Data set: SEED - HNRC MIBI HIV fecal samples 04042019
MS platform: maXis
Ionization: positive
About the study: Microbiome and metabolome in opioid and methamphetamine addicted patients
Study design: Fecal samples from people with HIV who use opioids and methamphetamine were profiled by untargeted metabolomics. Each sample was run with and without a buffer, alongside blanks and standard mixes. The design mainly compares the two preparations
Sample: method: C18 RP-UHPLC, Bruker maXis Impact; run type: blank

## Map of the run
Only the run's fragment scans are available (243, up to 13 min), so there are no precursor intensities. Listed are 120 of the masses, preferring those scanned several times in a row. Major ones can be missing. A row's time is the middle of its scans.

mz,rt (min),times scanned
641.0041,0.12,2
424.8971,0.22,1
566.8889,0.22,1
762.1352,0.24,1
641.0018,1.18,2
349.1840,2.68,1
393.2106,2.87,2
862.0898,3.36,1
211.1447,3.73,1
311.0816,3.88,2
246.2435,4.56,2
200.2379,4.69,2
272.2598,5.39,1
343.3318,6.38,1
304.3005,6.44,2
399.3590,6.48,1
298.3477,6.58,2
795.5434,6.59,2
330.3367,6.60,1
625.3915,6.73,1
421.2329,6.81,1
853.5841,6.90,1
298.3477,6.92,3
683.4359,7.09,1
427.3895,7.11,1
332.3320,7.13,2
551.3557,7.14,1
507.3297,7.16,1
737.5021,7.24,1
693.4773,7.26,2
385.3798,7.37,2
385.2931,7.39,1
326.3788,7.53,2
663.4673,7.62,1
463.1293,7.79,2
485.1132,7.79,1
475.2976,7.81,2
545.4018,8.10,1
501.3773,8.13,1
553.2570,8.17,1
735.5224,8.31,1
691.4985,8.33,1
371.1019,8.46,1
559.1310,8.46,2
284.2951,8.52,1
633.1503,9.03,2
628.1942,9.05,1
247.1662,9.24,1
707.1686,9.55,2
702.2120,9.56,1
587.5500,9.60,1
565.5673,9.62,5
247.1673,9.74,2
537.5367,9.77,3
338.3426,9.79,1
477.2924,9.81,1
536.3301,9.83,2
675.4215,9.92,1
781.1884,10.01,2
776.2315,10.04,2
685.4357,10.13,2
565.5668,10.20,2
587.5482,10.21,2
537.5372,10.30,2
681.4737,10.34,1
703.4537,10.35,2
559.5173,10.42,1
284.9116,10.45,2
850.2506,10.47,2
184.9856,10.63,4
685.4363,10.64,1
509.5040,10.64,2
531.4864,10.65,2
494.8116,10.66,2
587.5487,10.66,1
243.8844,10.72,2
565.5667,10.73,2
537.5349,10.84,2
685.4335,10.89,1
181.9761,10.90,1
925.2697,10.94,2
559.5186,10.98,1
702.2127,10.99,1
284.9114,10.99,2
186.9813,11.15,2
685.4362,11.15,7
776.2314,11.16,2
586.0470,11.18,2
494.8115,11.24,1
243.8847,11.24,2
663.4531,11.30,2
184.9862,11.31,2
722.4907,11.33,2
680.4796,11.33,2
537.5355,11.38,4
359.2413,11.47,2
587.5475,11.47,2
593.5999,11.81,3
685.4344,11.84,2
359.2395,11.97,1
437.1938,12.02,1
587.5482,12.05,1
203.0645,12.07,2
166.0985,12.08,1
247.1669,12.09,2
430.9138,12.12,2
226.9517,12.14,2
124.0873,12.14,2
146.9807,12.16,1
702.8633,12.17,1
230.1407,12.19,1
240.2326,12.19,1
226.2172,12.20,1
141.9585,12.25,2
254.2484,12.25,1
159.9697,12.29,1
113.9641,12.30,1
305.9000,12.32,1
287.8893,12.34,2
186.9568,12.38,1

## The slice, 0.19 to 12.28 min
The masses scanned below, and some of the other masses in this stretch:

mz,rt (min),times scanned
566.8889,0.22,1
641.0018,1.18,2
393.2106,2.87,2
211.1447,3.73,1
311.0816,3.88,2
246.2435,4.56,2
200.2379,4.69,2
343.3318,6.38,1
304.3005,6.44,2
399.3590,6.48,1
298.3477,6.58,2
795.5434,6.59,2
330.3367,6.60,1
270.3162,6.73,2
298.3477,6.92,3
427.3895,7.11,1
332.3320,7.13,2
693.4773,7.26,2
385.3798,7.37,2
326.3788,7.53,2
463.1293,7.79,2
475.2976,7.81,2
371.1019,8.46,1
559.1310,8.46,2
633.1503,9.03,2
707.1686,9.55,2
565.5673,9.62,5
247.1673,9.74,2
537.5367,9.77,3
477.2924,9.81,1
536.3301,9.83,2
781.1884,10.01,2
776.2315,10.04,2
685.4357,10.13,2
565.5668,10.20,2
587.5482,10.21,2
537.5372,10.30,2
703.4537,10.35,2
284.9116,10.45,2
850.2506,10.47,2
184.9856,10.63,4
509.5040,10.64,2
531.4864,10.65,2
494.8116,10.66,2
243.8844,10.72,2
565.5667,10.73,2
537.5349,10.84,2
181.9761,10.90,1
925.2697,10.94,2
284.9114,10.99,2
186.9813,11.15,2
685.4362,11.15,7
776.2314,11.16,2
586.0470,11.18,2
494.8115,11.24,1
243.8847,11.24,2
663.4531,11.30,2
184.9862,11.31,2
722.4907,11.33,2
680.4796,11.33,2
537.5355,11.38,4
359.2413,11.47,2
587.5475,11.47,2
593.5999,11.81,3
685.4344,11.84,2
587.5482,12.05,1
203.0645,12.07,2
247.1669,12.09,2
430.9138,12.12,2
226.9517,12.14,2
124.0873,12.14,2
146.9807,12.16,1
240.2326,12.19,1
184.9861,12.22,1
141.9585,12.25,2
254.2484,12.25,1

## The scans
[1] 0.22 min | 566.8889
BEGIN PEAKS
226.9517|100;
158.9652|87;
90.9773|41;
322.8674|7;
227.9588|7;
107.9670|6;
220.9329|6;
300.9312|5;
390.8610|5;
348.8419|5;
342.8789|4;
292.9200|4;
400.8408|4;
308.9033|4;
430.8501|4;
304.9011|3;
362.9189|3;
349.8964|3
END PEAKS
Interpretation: Likely salt cluster ion.

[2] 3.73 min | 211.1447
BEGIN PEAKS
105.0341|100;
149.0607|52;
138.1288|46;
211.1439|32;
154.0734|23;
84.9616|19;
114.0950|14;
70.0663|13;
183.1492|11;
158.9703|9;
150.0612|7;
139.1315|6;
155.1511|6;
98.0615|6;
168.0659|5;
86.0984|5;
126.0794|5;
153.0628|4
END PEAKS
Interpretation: Mass differences fit CO to 183.1492. Tentative formulas, best first: C11H19N2O2+, score 0.39. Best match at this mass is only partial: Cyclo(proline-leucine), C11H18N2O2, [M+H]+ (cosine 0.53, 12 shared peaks).

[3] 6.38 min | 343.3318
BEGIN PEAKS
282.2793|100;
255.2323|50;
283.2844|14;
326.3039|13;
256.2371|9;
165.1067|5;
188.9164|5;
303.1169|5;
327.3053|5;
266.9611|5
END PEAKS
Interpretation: Ion C20H43N2O2+, likely [M+H]+ of C20H42N2O2; structure open.
Annotated peaks:
- 255.2323 C16H31O2+ (loss of C4H12N2)
- 282.2793 C18H36NO+ (loss of C2H7NO)
- 326.3039 C20H40NO2+ (loss of NH3)

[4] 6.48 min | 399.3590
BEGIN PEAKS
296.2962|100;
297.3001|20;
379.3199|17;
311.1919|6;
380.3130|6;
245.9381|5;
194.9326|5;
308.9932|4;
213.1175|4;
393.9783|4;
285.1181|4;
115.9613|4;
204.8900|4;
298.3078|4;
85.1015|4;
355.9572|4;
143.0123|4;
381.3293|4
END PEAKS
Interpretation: [M+H]+ of C23H46N2O3; probably pendecamaine, CCCCCCCCCCCCCCCC(=O)NCCC[N+](C)(C)CC(=O)[O-] or a near isomer. Likely class: Carboxylic acids and derivatives.
Annotated peaks:
- 296.2962 C19H38NO+

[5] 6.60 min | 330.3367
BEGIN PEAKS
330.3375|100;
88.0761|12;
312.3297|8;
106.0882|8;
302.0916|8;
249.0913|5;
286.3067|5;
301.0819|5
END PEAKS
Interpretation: Composition C20H44NO2+; not identified further.

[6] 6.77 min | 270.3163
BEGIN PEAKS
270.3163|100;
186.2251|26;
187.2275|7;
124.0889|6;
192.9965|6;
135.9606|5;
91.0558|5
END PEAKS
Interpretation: Best ion formula, uncertain: C18H40N+. This scan alone may not settle the call.

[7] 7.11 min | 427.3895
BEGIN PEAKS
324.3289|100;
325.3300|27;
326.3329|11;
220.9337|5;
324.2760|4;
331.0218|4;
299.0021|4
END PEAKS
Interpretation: Composition C25H51N2O3+; not identified further. This scan alone may not settle the call.

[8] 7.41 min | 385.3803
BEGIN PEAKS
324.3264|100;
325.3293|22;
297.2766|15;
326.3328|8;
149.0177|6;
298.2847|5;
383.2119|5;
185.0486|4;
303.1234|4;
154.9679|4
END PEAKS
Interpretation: Ion C23H49N2O2+, likely [M+H]+ of C23H48N2O2; structure open.
Chance of each structure for C23H48N2O2 [M+H]+:
- N,N-dimethyl-3-(octadecanoylamino)propan-1-amine oxide, CCCCCCCCCCCCCCCCCC(=O)NCCC[N+](C)(C)[O-] 49%
- something else 51%
Annotated peaks:
- 297.2766 C19H37O2+ (loss of C4H12N2)
- 324.3264 C21H42NO+ (loss of C2H7NO)

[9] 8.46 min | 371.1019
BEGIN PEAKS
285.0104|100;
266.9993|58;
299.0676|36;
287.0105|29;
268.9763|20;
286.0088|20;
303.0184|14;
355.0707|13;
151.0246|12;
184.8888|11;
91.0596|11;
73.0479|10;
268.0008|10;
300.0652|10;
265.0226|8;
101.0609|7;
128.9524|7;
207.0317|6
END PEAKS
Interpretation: Likely siloxane background ion.

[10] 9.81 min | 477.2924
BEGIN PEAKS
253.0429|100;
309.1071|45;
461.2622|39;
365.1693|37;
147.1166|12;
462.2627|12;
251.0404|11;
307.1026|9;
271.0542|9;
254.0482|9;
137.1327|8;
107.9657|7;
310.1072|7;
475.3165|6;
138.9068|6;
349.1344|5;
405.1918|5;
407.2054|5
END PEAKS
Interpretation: No confident match or formula.

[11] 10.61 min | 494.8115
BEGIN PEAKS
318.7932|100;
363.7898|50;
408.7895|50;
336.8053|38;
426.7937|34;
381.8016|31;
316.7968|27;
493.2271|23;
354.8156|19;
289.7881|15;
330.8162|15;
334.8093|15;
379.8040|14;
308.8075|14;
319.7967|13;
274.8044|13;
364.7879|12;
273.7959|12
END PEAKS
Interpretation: Likely inorganic or metal-containing ion.

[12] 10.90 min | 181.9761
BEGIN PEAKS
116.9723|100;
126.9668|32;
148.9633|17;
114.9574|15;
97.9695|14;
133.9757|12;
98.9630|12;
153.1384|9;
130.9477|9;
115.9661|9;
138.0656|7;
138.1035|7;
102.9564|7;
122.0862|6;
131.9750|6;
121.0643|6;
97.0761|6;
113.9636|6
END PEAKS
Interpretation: Unknown.

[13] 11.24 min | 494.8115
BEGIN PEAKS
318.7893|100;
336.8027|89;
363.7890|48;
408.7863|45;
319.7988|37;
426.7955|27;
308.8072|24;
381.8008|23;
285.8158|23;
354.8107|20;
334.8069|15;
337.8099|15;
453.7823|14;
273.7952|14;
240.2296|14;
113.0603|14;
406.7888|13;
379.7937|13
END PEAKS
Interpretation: Likely inorganic or metal-containing ion.

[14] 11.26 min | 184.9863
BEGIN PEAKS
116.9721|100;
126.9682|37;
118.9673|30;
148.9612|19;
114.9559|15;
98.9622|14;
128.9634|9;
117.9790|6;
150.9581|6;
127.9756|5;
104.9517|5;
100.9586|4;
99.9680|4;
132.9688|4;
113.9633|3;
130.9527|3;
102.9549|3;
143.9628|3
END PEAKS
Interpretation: Likely inorganic or metal-containing ion.

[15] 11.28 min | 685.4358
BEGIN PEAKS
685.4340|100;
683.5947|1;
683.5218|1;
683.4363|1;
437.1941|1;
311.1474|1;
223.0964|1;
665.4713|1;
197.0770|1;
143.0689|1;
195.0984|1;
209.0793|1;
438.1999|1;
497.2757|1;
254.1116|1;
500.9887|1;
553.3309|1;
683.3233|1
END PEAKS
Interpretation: Composition C42H63NaO4P+; not identified further. This ion alone may not settle the call.

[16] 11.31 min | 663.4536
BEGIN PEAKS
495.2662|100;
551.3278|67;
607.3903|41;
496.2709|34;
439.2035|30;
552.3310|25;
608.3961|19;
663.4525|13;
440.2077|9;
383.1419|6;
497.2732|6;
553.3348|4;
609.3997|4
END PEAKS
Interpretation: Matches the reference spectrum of Tris(2,4-di-tert-butylphenyl)phosphate. Formula C42H63O4P, ion [M+H]+, structure CC(C)(C)c1ccc(OP(=O)(Oc2ccc(C(C)(C)C)cc2C(C)(C)C)Oc2ccc(C(C)(C)C)cc2C(C)(C)C)c(C(C)(C)C)c1. Belongs to Organic acids and derivatives / Organic phosphoric acids and derivatives.
Annotated peaks:
- 383.1419 C22H24O4P+
- 439.2035 C26H32O4P+
- 495.2662 C30H40O4P+
- 551.3278 C34H48O4P+
- 607.3903 C38H56O4P+ (loss of C4H8)
- 663.4525 C42H64O4P+ precursor

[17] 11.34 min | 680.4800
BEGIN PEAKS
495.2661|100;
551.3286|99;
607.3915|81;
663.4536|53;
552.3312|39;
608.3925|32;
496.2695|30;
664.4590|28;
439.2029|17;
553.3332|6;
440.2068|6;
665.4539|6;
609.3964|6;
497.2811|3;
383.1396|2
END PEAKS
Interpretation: Elutes with scan 16, and together they fit one molecule, C42H63O4P, as [M+H]+ there and [M+NH4]+ here. Likely Tris(2,4-di-tert-butylphenyl)phosphate, CC(C)(C)c1ccc(OP(=O)(Oc2ccc(C(C)(C)C)cc2C(C)(C)C)Oc2ccc(C(C)(C)C)cc2C(C)(C)C)c(C(C)(C)C)c1 (C42H63O4P, [M+NH4]+). Likely class: Organic phosphoric acids and derivatives.
Chance of each structure for C42H63O4P [M+NH4]+:
- Tris(2,4-di-tert-butylphenyl)phosphate, CC(C)(C)c1ccc(OP(=O)(Oc2ccc(C(C)(C)C)cc2C(C)(C)C)Oc2ccc(C(C)(C)C)cc2C(C)(C)C)c(C(C)(C)C)c1 80%
- something else 20%
Annotated peaks:
- 439.2029 C26H32O4P+
- 495.2661 C30H40O4P+
- 551.3286 C34H48O4P+
- 607.3915 C38H56O4P+ (loss of C4H11N)
- 663.4536 C42H64O4P+ (loss of NH3)

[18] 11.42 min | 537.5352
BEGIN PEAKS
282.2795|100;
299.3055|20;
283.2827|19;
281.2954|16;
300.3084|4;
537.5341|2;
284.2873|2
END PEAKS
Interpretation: [M+H]+ of C34H68N2O2; a weak lead is N-[2-(hexadecanoylamino)ethyl]hexadecanamide, CCCCCCCCCCCCCCCC(=O)NCCNC(=O)CCCCCCCCCCCCCCC or something close to it. Likely class: Fatty Acyls.
Annotated peaks:
- 281.2954 C18H37N2+
- 282.2795 C18H36NO+
- 299.3055 C18H39N2O+
- 537.5341 C34H69N2O2+ precursor

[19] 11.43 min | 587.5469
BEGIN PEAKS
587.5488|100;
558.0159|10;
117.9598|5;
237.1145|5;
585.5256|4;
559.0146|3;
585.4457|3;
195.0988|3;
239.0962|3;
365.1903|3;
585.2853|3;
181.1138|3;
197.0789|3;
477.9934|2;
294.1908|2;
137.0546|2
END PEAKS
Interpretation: Best ion formula, uncertain: C36H72N2NaO2+. This ion alone may not settle the call.

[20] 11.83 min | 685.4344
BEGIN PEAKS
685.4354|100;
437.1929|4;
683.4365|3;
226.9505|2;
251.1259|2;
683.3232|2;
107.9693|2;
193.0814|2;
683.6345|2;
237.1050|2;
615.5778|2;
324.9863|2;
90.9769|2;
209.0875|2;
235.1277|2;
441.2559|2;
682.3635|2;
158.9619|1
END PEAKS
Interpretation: Best ion formula, uncertain: C42H63NaO4P+. This ion alone may not settle the call.

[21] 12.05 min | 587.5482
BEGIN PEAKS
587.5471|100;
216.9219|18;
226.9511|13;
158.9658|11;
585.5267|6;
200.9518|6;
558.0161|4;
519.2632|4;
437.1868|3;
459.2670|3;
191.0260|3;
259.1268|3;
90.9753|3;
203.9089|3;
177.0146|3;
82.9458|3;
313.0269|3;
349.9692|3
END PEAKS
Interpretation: Likely inorganic or metal-containing ion.

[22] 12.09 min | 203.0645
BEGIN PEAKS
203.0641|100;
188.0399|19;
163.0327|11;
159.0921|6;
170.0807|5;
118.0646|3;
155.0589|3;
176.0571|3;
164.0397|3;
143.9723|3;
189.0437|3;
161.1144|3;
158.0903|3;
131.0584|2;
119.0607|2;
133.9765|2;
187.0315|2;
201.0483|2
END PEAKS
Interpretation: Ion C11H11N2S+, likely [M+H]+ of C11H10N2S; structure open.
Annotated peaks:
- 118.0646 C8H8N+ (loss of C3H3NS)
- 119.0607 C7H7N2+ (loss of C4H4S)
- 155.0589 C10H7N2+ (loss of CH4S)
- 159.0921 C10H11N2+ (loss of CS)
- 163.0327 C8H7N2S+ (loss of C3H4)
- 187.0315 C10H7N2S+ (loss of CH4)
- 203.0641 C11H11N2S+ precursor

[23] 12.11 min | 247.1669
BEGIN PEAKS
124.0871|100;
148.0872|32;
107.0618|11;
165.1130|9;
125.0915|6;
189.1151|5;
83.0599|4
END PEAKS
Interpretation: Best ion formula, uncertain: C12H19N6+.
Annotated peaks:
- 124.0871 C6H10N3+
- 148.0872 C8H10N3+ (loss of C4H9N3)
- 165.1130 C8H13N4+ (loss of C4H6N2)

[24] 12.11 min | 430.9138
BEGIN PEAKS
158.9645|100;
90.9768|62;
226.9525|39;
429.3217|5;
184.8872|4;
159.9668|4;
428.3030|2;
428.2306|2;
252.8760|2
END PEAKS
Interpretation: Likely salt cluster ion.

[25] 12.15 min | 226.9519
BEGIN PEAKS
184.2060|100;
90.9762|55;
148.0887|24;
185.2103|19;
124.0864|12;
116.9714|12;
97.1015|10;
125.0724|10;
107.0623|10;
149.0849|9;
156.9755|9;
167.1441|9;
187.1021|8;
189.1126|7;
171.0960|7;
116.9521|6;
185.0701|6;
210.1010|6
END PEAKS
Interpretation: No annotation.

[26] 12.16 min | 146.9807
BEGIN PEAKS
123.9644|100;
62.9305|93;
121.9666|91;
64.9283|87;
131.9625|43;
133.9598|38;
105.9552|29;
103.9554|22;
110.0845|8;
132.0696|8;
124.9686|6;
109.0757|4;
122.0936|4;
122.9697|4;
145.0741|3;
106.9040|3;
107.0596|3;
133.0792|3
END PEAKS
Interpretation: Likely inorganic or metal-containing ion.

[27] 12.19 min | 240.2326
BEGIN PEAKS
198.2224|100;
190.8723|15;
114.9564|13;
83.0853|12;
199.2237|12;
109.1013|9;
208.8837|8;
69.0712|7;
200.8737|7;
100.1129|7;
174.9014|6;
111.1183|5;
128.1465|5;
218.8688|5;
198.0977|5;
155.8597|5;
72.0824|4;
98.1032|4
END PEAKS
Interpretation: Ion C15H30NO+, likely [M+H]+ of C15H29NO; structure open.
Annotated peaks:
- 83.0853 C6H11+
- 100.1129 C6H14N+
- 109.1013 C8H13+
- 198.2224 C13H28N+ (loss of C2H2O)

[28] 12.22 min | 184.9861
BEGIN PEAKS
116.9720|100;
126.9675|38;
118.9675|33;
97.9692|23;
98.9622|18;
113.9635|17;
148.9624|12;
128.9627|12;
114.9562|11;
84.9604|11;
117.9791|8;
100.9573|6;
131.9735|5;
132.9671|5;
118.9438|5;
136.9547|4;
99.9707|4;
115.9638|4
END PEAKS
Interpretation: Likely inorganic or metal-containing ion.

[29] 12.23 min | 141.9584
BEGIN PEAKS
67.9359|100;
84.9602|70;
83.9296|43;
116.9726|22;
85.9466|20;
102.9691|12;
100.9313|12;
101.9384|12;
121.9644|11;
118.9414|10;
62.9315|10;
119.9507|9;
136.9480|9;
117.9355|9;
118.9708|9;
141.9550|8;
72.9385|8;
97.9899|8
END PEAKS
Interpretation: Likely inorganic or metal-containing ion.

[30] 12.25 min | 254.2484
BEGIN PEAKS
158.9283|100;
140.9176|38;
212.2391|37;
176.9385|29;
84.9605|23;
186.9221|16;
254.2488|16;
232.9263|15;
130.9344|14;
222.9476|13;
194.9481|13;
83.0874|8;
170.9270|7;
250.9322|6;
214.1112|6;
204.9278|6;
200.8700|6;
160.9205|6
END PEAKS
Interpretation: Best ion formula, uncertain: C16H32NO+. This scan alone may not settle the call. Some main peaks are unassigned, so the spectrum may be mixed.

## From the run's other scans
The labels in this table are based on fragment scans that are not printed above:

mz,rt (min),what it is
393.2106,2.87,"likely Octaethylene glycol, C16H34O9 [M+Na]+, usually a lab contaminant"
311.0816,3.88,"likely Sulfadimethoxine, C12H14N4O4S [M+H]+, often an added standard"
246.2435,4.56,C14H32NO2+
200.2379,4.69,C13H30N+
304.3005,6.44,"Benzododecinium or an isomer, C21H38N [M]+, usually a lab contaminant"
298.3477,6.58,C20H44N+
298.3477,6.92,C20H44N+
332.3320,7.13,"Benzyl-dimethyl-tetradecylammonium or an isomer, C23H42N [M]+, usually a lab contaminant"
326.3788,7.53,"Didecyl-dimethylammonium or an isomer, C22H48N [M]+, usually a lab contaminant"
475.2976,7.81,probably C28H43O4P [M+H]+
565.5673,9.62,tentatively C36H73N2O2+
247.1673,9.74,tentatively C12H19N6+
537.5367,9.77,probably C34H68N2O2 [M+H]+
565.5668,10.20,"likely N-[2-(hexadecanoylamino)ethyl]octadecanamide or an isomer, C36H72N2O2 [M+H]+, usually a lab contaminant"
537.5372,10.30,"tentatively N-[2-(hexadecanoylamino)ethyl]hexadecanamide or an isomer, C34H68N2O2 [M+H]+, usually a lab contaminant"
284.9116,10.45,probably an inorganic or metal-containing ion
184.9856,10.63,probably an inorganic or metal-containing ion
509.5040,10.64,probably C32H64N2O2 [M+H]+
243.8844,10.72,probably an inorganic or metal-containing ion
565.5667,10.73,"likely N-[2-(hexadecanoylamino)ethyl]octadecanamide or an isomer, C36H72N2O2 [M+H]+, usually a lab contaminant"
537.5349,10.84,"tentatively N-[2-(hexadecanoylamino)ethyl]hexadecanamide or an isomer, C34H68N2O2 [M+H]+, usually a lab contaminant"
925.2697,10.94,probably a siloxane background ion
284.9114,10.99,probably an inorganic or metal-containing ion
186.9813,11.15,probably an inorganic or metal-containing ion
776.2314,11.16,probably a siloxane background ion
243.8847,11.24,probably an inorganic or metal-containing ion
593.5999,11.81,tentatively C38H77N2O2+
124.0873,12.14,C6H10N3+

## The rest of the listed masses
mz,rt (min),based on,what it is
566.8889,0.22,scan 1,probably a salt cluster ion
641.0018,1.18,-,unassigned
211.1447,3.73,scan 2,unassigned
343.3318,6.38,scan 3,probably C20H42N2O2 [M+H]+
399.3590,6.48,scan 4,"likely pendecamaine or an isomer, C23H46N2O3 [M+H]+, usually a lab contaminant"
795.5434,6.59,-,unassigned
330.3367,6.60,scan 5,probably C20H44NO2+
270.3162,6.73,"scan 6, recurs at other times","tentatively C18H40N+ (perhaps background, or a peak's tail)"
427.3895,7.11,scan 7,probably C25H51N2O3+
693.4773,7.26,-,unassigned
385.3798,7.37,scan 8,probably C23H48N2O2 [M+H]+
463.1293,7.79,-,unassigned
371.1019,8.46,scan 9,probably a siloxane background ion
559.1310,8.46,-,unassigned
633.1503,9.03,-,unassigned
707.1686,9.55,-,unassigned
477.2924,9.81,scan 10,unassigned
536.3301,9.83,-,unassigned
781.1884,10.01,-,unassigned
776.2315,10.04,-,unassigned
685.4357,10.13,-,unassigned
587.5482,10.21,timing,"probably [M+Na]+ of the molecule that gives 565.5668 (likely N-[2-(hexadecanoylamino)ethyl]octadecanamide or an isomer), usually a lab contaminant"
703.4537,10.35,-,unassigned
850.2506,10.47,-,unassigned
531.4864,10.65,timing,probably [M+Na]+ of the molecule that gives 509.5040 (C32H64N2O2)
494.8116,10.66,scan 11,probably an inorganic or metal-containing ion
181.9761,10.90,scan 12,unassigned
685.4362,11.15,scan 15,probably C42H63NaO4P+
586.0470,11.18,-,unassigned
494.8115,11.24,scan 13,probably an inorganic or metal-containing ion
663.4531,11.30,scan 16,"putatively Tris(2,4-di-tert-butylphenyl)phosphate, C42H63O4P [M+H]+, usually a lab contaminant"
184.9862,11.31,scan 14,probably an inorganic or metal-containing ion
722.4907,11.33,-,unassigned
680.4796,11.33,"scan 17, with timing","probably [M+NH4]+ of the molecule that gives 663.4531 (putatively Tris(2,4-di-tert-butylphenyl)phosphate), usually a lab contaminant"
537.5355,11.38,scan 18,"tentatively N-[2-(hexadecanoylamino)ethyl]hexadecanamide or an isomer, C34H68N2O2 [M+H]+, usually a lab contaminant"
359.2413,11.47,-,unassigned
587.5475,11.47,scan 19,tentatively C36H72N2NaO2+
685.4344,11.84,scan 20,tentatively C42H63NaO4P+
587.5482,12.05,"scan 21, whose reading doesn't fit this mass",unassigned
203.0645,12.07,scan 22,probably C11H10N2S [M+H]+
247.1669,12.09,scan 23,tentatively C12H19N6+
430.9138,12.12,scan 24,probably a salt cluster ion
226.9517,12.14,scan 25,unassigned
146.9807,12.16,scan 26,probably an inorganic or metal-containing ion
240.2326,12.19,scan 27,probably C15H29NO [M+H]+
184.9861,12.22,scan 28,probably an inorganic or metal-containing ion
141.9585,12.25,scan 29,probably an inorganic or metal-containing ion
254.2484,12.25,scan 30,tentatively C16H32NO+ (the spectrum may be mixed)

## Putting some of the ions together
- At 10.20 min, 2 masses probably come from one molecule, likely N-[2-(hexadecanoylamino)ethyl]octadecanamide or an isomer (C36H72N2O2), usually a lab contaminant: 565.5668 [M+H]+ and 587.5482 [M+Na]+.
- At 10.64 min, 2 masses probably come from one molecule, C32H64N2O2: 509.5040 [M+H]+ and 531.4864 [M+Na]+.
- At 11.30 min, 2 masses probably come from one molecule, putatively Tris(2,4-di-tert-butylphenyl)phosphate (C42H63O4P), usually a lab contaminant: 663.4531 [M+H]+ and 680.4796 [M+NH4]+.